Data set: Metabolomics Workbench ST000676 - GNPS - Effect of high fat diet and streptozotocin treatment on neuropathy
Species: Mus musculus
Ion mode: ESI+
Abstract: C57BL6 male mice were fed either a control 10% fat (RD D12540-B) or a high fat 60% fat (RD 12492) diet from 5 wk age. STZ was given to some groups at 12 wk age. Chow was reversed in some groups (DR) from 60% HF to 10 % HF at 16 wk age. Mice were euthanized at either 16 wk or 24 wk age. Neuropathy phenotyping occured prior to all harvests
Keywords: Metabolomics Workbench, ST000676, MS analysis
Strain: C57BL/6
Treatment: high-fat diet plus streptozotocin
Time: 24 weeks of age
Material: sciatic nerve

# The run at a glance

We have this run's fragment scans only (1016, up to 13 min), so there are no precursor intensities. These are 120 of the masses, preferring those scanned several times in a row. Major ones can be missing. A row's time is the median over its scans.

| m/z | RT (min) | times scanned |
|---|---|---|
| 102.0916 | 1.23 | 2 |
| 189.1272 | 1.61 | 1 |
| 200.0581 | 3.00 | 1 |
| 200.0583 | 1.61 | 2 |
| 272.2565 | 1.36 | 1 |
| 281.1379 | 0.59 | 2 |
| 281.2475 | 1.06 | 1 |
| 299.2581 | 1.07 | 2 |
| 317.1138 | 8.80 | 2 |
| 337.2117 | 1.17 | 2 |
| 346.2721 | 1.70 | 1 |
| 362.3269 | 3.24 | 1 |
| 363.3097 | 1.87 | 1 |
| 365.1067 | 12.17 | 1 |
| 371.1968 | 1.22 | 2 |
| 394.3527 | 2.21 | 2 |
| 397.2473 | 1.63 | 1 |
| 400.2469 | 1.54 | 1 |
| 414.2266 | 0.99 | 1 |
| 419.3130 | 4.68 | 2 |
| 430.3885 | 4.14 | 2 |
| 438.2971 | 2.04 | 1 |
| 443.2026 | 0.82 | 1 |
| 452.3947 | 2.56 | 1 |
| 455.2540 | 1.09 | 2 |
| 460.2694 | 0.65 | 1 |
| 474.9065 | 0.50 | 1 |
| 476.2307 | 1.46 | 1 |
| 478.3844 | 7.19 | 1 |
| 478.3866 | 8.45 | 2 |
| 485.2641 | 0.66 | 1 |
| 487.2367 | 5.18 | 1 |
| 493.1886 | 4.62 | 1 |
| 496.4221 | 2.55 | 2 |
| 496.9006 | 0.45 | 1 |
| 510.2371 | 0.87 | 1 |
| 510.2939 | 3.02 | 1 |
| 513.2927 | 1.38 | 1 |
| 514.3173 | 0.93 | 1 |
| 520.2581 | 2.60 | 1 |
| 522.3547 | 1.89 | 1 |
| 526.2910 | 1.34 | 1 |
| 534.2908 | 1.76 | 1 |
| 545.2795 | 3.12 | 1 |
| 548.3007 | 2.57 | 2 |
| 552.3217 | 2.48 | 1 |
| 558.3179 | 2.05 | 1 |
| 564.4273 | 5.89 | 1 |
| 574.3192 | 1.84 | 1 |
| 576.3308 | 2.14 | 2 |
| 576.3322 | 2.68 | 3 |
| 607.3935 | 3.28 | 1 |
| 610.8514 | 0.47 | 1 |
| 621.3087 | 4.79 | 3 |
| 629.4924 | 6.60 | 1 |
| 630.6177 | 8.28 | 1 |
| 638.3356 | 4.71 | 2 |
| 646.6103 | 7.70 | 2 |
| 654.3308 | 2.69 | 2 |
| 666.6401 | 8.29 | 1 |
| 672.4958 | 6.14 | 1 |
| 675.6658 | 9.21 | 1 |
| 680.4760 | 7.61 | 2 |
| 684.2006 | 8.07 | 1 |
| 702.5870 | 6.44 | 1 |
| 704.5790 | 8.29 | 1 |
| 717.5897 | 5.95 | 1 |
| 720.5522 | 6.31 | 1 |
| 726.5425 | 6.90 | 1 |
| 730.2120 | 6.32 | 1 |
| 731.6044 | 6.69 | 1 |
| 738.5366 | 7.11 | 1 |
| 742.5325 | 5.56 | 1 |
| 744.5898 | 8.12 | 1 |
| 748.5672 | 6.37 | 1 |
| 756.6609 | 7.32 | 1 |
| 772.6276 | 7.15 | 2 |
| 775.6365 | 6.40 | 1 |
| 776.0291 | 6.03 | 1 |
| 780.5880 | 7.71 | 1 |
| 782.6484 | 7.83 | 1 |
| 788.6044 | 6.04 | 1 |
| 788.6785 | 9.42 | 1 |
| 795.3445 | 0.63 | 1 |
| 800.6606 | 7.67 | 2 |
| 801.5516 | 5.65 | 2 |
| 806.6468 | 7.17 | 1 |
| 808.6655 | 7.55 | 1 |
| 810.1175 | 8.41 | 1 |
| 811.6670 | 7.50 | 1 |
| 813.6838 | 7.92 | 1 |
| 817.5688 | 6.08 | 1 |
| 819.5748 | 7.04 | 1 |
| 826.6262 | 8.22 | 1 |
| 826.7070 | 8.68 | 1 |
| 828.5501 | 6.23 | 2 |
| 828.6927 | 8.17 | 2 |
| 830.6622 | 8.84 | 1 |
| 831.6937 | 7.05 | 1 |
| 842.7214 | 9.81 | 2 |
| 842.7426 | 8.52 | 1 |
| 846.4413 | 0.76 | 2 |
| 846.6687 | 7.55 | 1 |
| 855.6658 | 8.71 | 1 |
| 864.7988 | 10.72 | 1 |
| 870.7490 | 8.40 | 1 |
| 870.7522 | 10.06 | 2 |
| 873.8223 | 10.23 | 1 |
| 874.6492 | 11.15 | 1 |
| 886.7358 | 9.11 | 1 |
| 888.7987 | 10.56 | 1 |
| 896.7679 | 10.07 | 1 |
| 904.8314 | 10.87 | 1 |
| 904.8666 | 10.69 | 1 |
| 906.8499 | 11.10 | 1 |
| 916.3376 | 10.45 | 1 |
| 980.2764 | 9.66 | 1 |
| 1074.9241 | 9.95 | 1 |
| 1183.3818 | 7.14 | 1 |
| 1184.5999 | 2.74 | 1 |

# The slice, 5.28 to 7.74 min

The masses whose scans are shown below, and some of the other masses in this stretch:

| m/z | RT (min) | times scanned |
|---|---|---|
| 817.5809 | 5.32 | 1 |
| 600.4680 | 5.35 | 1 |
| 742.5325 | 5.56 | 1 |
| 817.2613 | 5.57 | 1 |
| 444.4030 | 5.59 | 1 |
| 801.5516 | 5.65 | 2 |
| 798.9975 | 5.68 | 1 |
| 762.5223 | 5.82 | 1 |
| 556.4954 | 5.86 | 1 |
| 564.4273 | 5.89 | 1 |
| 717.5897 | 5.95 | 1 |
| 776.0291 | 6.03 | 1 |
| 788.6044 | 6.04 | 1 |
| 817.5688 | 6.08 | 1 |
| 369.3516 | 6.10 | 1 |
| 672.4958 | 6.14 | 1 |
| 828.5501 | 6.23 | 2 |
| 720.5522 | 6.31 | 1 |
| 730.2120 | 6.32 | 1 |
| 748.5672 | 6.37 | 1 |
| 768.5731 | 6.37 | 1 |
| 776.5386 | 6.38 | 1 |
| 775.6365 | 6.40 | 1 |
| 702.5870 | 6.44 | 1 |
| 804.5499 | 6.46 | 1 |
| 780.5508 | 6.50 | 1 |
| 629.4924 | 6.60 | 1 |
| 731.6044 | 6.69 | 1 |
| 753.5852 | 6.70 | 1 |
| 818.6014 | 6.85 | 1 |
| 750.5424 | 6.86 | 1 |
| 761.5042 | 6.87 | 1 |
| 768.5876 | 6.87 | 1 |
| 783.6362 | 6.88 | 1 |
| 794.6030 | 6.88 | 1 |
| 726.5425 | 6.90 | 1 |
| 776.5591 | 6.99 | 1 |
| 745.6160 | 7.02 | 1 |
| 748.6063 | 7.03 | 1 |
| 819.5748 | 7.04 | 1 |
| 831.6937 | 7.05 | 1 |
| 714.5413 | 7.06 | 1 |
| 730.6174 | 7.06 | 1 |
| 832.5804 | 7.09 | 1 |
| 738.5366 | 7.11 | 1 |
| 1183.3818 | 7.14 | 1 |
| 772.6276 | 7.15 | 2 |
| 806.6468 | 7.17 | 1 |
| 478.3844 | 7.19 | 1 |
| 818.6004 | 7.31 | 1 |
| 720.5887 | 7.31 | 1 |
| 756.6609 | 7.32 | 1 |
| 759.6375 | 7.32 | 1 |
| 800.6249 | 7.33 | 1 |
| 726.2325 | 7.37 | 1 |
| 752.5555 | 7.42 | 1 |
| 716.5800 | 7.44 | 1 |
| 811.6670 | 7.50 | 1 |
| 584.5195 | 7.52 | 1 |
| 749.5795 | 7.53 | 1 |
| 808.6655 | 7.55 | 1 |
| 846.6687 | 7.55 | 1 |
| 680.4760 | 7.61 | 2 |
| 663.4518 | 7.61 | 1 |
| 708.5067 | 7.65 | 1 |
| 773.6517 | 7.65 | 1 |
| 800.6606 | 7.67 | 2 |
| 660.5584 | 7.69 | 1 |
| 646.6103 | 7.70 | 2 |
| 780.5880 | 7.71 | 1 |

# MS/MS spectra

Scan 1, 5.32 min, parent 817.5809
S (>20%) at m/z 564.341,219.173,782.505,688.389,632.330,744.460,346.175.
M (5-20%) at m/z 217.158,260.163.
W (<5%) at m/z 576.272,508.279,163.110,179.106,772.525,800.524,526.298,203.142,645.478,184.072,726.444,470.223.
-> Best ion formula, uncertain: C48H81O10+. The call may need more than this one scan.

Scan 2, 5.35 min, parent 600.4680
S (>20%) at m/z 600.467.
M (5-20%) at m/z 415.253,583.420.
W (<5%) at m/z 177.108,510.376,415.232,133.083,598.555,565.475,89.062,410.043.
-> Tentatively Polidocanol, CCCCCCCCCCCCOCCOCCOCCOCCOCCOCCOCCOCCOCCO or a related isomer (C30H62O10, [M+NH4]+).

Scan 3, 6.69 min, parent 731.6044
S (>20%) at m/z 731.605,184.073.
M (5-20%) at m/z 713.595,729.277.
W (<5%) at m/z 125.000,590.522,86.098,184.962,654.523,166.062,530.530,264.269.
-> sphingomyelin; SM 36:1;O2; C41H83N2O6P; [M+H]+.
Peaks:
- m/z 125.000 C2H6O4P+
- m/z 184.073 C5H15NO4P+
- m/z 713.595 C41H82N2O5P+ loss of H2O
- m/z 731.605 C41H84N2O6P+ (precursor)

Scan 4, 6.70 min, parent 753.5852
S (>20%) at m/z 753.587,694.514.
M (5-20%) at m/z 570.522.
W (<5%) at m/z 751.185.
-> Comes out with scan 3, and together they fit one molecule, C41H83N2O6P, as [M+H]+ there and [M+Na]+ here. The ion is then C41H83N2NaO6P+.
Peaks:
- m/z 694.514 C38H74NNaO6P+ loss of C3H9N
- m/z 753.587 C41H83N2NaO6P+ (precursor)

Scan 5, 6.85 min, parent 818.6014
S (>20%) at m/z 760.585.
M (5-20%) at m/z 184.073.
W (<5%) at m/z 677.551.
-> Best ion formula, uncertain: C48H85NO7P+. A better scan would help confirm this. Some main peaks are unassigned, so the spectrum may be mixed.

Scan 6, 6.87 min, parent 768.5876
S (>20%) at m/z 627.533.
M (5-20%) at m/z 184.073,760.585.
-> Ion C44H83NO7P+, likely [M+H]+ of C44H82NO7P; structure open.
Peaks:
- m/z 184.073 C5H15NO4P+
- m/z 627.533 C41H71O4+

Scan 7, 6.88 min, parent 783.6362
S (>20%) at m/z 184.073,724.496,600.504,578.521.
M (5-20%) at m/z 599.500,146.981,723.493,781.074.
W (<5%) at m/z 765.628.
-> Ion C45H88N2O6P+, likely [M+H]+ of C45H87N2O6P; structure open.

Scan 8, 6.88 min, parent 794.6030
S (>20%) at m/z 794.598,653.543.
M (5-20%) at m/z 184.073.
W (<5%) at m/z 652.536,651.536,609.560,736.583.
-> Ion C46H85NO7P+, likely [M+H]+ of C46H84NO7P; structure open.
Peaks:
- m/z 184.073 C5H15NO4P+
- m/z 651.536 C43H71O4+
- m/z 794.598 C46H85NO7P+ (precursor)

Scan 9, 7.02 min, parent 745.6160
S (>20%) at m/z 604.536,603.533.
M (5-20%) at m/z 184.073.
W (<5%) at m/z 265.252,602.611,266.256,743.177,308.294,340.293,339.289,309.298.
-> Best ion formula, uncertain: C42H86N2O6P+.

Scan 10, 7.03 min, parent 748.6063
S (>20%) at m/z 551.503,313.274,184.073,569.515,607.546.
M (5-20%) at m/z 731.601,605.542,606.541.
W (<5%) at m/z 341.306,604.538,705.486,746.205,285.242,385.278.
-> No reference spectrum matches. Formula candidates: C45H82NO7+ 0.53. The first would be C45H81NO7 as [M+H]+. Assuming C45H82NO7+: fragment formulas: 607.546 C42H71O2+, 606.541 C38H72NO4+, 551.503 C35H67O4+, 313.274 C19H37O3+.

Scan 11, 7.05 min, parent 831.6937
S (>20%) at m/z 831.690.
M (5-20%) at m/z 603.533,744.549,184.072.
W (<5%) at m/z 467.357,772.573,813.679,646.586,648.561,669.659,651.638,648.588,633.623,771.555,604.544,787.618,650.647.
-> Best ion formula, uncertain: C47H96N2O7P+.
Peaks:
- m/z 184.072 C5H15NO4P+
- m/z 467.357 C23H52N2O5P+
- m/z 646.586 C38H81NO4P+
- m/z 648.588 C41H78NO4+
- m/z 651.638 C41H83N2O3+
- m/z 813.679 C47H94N2O6P+ loss of H2O
- m/z 831.690 C47H96N2O7P+ (precursor)

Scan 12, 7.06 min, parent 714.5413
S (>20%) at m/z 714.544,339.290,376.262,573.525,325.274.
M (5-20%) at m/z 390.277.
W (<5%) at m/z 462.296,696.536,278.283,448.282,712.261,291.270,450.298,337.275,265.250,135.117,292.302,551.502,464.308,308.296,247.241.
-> Best ion formula, uncertain: C40H77NO7P+.
Peaks:
- m/z 325.274 C20H37O3+
- m/z 339.290 C21H39O3+
- m/z 462.296 C23H45NO6P+
- m/z 573.525 C38H69O3+
- m/z 714.544 C40H77NO7P+ (precursor)

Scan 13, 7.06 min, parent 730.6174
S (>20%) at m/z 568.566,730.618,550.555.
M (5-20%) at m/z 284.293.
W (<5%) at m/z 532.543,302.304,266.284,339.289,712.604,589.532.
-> Likely the lipid HexCer 36:0;O2 (C42H83NO8, [M+H]+).
Peaks:
- m/z 284.293 C18H38NO+
- m/z 550.555 C36H72NO2+
- m/z 568.566 C36H74NO3+
- m/z 730.618 C42H84NO8+ (precursor)

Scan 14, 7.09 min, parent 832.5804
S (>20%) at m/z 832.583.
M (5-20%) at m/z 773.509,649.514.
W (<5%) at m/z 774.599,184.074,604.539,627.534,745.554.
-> Ion C46H84NNaO8P+, likely [M+Na]+ of C46H84NO8P; structure open. A better scan would help confirm this.
Peaks:
- m/z 773.509 C43H75NaO8P+ loss of C3H9N
- m/z 832.583 C46H84NNaO8P+ (precursor)

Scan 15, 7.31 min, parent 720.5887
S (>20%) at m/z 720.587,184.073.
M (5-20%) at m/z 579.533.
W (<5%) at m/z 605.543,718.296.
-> Ion C40H83NO7P+, likely [M+H]+ of C40H82NO7P; structure open.
Peaks:
- m/z 184.073 C5H15NO4P+
- m/z 579.533 C37H71O4+
- m/z 720.587 C40H83NO7P+ (precursor)

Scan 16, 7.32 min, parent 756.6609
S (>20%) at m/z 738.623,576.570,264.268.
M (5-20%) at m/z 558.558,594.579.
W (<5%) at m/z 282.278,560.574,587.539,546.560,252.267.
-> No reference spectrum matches. Formula candidates: C45H91NO5P+ 0.24.

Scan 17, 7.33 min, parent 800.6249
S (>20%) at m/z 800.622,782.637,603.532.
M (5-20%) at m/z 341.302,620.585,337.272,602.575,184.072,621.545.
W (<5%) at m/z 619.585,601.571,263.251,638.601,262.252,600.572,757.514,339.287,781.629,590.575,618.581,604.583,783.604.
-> Lipid: MGDG 18:0_18:2 (C45H82O10, [M+NH4]+).
Peaks:
- m/z 262.252 C18H32N+
- m/z 337.272 C21H37O3+
- m/z 601.571 C44H73+
- m/z 602.575 C44H74+•
- m/z 603.532 C39H71O4+
- m/z 620.585 C44H76O+•
- m/z 621.545 C39H73O5+
- m/z 800.622 C45H86NO10+ (precursor)

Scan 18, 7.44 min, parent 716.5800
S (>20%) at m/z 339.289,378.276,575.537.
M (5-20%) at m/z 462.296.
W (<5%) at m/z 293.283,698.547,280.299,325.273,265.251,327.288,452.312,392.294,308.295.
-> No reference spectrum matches. Formula candidates: C44H78NO6+ 0.47.

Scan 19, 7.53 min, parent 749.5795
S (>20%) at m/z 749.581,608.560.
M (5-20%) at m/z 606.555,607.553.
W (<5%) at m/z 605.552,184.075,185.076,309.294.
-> Best ion formula, uncertain: C43H83NaO6P+. This ion alone may not settle the call.

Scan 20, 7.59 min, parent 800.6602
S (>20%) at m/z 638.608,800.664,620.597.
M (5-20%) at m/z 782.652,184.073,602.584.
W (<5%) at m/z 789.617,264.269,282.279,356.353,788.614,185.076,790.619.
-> Likely the lipid HexCer 40:1;O3 (C46H89NO9, [M+H]+).
Peaks:
- m/z 602.584 C40H76NO2+
- m/z 620.597 C40H78NO3+
- m/z 638.608 C40H80NO4+
- m/z 782.652 C46H88NO8+ loss of H2O
- m/z 800.664 C46H90NO9+ (precursor)

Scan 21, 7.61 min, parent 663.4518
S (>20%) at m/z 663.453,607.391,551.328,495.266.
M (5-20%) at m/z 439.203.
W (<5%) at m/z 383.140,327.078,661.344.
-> [M+H]+ of Tris(2,4-di-tert-butylphenyl)phosphate (C42H63O4P); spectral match. CC(C)(C)c1ccc(OP(=O)(Oc2ccc(C(C)(C)C)cc2C(C)(C)C)Oc2ccc(C(C)(C)C)cc2C(C)(C)C)c(C(C)(C)C)c1.
Peaks:
- m/z 383.140 C22H24O4P+
- m/z 439.203 C26H32O4P+
- m/z 495.266 C30H40O4P+
- m/z 551.328 C34H48O4P+
- m/z 607.391 C38H56O4P+ loss of C4H8
- m/z 663.453 C42H64O4P+ (precursor)

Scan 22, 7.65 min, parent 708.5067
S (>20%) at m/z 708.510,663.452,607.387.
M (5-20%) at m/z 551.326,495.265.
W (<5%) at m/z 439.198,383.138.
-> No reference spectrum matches. Formula candidates: C42H72NNaO4P+ 0.08.

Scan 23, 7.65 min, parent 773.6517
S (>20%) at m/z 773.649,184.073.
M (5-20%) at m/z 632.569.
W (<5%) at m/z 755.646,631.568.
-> [M+H]+ of SM 39:1;O2, C44H89N2O6P.
Peaks:
- m/z 184.073 C5H15NO4P+
- m/z 773.649 C44H90N2O6P+ (precursor)

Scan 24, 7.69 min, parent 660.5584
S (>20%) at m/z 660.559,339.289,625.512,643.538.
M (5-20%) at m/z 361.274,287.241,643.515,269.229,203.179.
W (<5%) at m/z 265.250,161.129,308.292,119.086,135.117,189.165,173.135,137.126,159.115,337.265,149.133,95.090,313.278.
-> Ion formula C41H74NO5+; adduct and structure open. A better scan would help confirm this.

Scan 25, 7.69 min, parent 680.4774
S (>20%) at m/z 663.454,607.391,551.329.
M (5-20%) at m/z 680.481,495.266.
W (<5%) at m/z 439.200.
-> Elutes with scan 21, and together they fit one molecule, C42H63O4P, as [M+H]+ there and [M+NH4]+ here. [M+NH4]+ of C42H63O4P, probably Tris(2,4-di-tert-butylphenyl)phosphate, CC(C)(C)c1ccc(OP(=O)(Oc2ccc(C(C)(C)C)cc2C(C)(C)C)Oc2ccc(C(C)(C)C)cc2C(C)(C)C)c(C(C)(C)C)c1.
Peaks:
- m/z 439.200 C26H32O4P+
- m/z 495.266 C30H40O4P+
- m/z 551.329 C34H48O4P+
- m/z 607.391 C38H56O4P+ loss of C4H11N
- m/z 663.454 C42H64O4P+ loss of NH3
- m/z 680.481 C42H67NO4P+ (precursor)
Chance of each structure for C42H63O4P [M+NH4]+:
- Tris(2,4-di-tert-butylphenyl)phosphate, CC(C)(C)c1ccc(OP(=O)(Oc2ccc(C(C)(C)C)cc2C(C)(C)C)Oc2ccc(C(C)(C)C)cc2C(C)(C)C)c(C(C)(C)C)c1, p=0.73
- tris(3,5-ditert-butylphenyl) phosphate, CC(C)(C)c1cc(OP(=O)(Oc2cc(C(C)(C)C)cc(C(C)(C)C)c2)Oc2cc(C(C)(C)C)cc(C(C)(C)C)c2)cc(C(C)(C)C)c1, p=0.04
- something else, p=0.23

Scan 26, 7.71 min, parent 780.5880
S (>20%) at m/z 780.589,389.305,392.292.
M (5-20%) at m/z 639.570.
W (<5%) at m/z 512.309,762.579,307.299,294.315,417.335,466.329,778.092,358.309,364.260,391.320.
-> Tentatively the lipid PE O-40:5 (C45H82NO7P, [M+H]+).
Peaks:
- m/z 389.305 C25H41O3+
- m/z 512.309 C27H47NO6P+
- m/z 639.570 C43H75O3+
- m/z 762.579 C45H81NO6P+ loss of H2O
- m/z 780.589 C45H83NO7P+ (precursor)

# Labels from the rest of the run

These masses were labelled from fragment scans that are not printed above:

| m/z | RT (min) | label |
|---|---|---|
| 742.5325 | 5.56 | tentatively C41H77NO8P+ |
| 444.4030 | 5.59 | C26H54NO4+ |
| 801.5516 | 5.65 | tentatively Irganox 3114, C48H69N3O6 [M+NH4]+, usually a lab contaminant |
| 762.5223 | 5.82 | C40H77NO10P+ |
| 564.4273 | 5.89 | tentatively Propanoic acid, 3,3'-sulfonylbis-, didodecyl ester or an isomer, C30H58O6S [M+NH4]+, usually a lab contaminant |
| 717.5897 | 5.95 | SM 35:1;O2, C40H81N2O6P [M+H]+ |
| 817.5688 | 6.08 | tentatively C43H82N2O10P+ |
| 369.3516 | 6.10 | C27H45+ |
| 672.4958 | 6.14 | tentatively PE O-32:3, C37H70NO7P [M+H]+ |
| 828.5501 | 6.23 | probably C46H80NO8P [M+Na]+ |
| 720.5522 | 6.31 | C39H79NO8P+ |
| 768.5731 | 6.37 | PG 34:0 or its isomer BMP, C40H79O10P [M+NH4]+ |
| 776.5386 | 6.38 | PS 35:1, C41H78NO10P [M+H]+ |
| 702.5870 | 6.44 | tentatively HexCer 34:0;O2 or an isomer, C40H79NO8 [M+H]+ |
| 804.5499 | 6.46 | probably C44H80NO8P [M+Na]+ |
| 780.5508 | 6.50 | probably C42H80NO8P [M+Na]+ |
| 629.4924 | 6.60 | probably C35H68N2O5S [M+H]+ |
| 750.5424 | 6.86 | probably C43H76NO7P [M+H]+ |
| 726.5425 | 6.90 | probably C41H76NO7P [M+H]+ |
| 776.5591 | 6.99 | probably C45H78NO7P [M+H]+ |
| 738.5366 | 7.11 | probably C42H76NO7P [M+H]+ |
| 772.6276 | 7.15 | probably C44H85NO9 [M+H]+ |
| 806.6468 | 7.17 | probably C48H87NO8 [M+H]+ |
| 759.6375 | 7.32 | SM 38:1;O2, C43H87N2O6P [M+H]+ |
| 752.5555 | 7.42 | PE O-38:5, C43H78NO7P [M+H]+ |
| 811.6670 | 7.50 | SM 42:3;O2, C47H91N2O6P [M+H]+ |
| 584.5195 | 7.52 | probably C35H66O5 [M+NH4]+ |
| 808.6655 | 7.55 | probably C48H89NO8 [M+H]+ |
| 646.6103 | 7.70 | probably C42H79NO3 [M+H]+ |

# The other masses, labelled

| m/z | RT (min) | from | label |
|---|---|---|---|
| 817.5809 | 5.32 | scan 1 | tentatively C48H81O10+ |
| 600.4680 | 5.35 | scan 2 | tentatively Polidocanol or an isomer, C30H62O10 [M+NH4]+, usually a lab contaminant |
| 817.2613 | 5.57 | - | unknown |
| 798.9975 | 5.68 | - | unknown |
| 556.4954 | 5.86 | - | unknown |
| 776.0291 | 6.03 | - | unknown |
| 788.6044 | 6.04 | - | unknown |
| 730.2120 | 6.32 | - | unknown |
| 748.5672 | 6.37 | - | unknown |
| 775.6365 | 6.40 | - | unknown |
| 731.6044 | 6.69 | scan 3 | SM 36:1;O2, C41H83N2O6P [M+H]+ |
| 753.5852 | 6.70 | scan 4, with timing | probably [M+Na]+ of the molecule that gives 731.6044 (SM 36:1;O2) |
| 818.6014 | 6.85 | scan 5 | tentatively C48H85NO7P+ (the spectrum may be mixed) |
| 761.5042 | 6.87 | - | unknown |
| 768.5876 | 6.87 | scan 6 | probably C44H82NO7P [M+H]+ |
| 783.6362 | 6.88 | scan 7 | probably C45H87N2O6P [M+H]+ |
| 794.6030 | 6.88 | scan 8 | probably C46H84NO7P [M+H]+ |
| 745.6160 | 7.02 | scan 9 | tentatively C42H86N2O6P+ |
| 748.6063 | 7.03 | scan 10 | unknown |
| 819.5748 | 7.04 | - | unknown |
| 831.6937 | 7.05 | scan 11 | tentatively C47H96N2O7P+ |
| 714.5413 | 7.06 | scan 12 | tentatively C40H77NO7P+ |
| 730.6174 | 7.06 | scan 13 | likely HexCer 36:0;O2, C42H83NO8 [M+H]+ |
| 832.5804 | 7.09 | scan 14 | probably C46H84NO8P [M+Na]+ |
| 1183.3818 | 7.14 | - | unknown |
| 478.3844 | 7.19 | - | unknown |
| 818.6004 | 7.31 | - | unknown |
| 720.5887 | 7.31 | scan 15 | probably C40H82NO7P [M+H]+ |
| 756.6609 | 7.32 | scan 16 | unknown |
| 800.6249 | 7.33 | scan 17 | MGDG 18:0_18:2, C45H82O10 [M+NH4]+ |
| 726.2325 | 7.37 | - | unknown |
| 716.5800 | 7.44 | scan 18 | unknown |
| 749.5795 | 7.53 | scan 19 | tentatively C43H83NaO6P+ |
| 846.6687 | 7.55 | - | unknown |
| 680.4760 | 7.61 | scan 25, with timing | probably [M+NH4]+ of the molecule that gives 663.4518 (putatively Tris(2,4-di-tert-butylphenyl)phosphate), usually a lab contaminant |
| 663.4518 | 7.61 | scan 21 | putatively Tris(2,4-di-tert-butylphenyl)phosphate, C42H63O4P [M+H]+, usually a lab contaminant |
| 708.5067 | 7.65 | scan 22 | unknown |
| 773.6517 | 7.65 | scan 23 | SM 39:1;O2, C44H89N2O6P [M+H]+ |
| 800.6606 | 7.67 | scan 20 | likely HexCer 40:1;O3, C46H89NO9 [M+H]+ |
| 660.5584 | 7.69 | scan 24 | probably C41H74NO5+ |
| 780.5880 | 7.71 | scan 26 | tentatively PE O-40:5, C45H82NO7P [M+H]+ |

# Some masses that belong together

- At 6.69 min, 2 masses probably come from one molecule, SM 36:1;O2 (C41H83N2O6P): 731.6044 [M+H]+ and 753.5852 [M+Na]+.
- At 7.61 min, 2 masses probably come from one molecule, putatively Tris(2,4-di-tert-butylphenyl)phosphate (C42H63O4P), usually a lab contaminant: 663.4518 [M+H]+ and 680.4760 [M+NH4]+.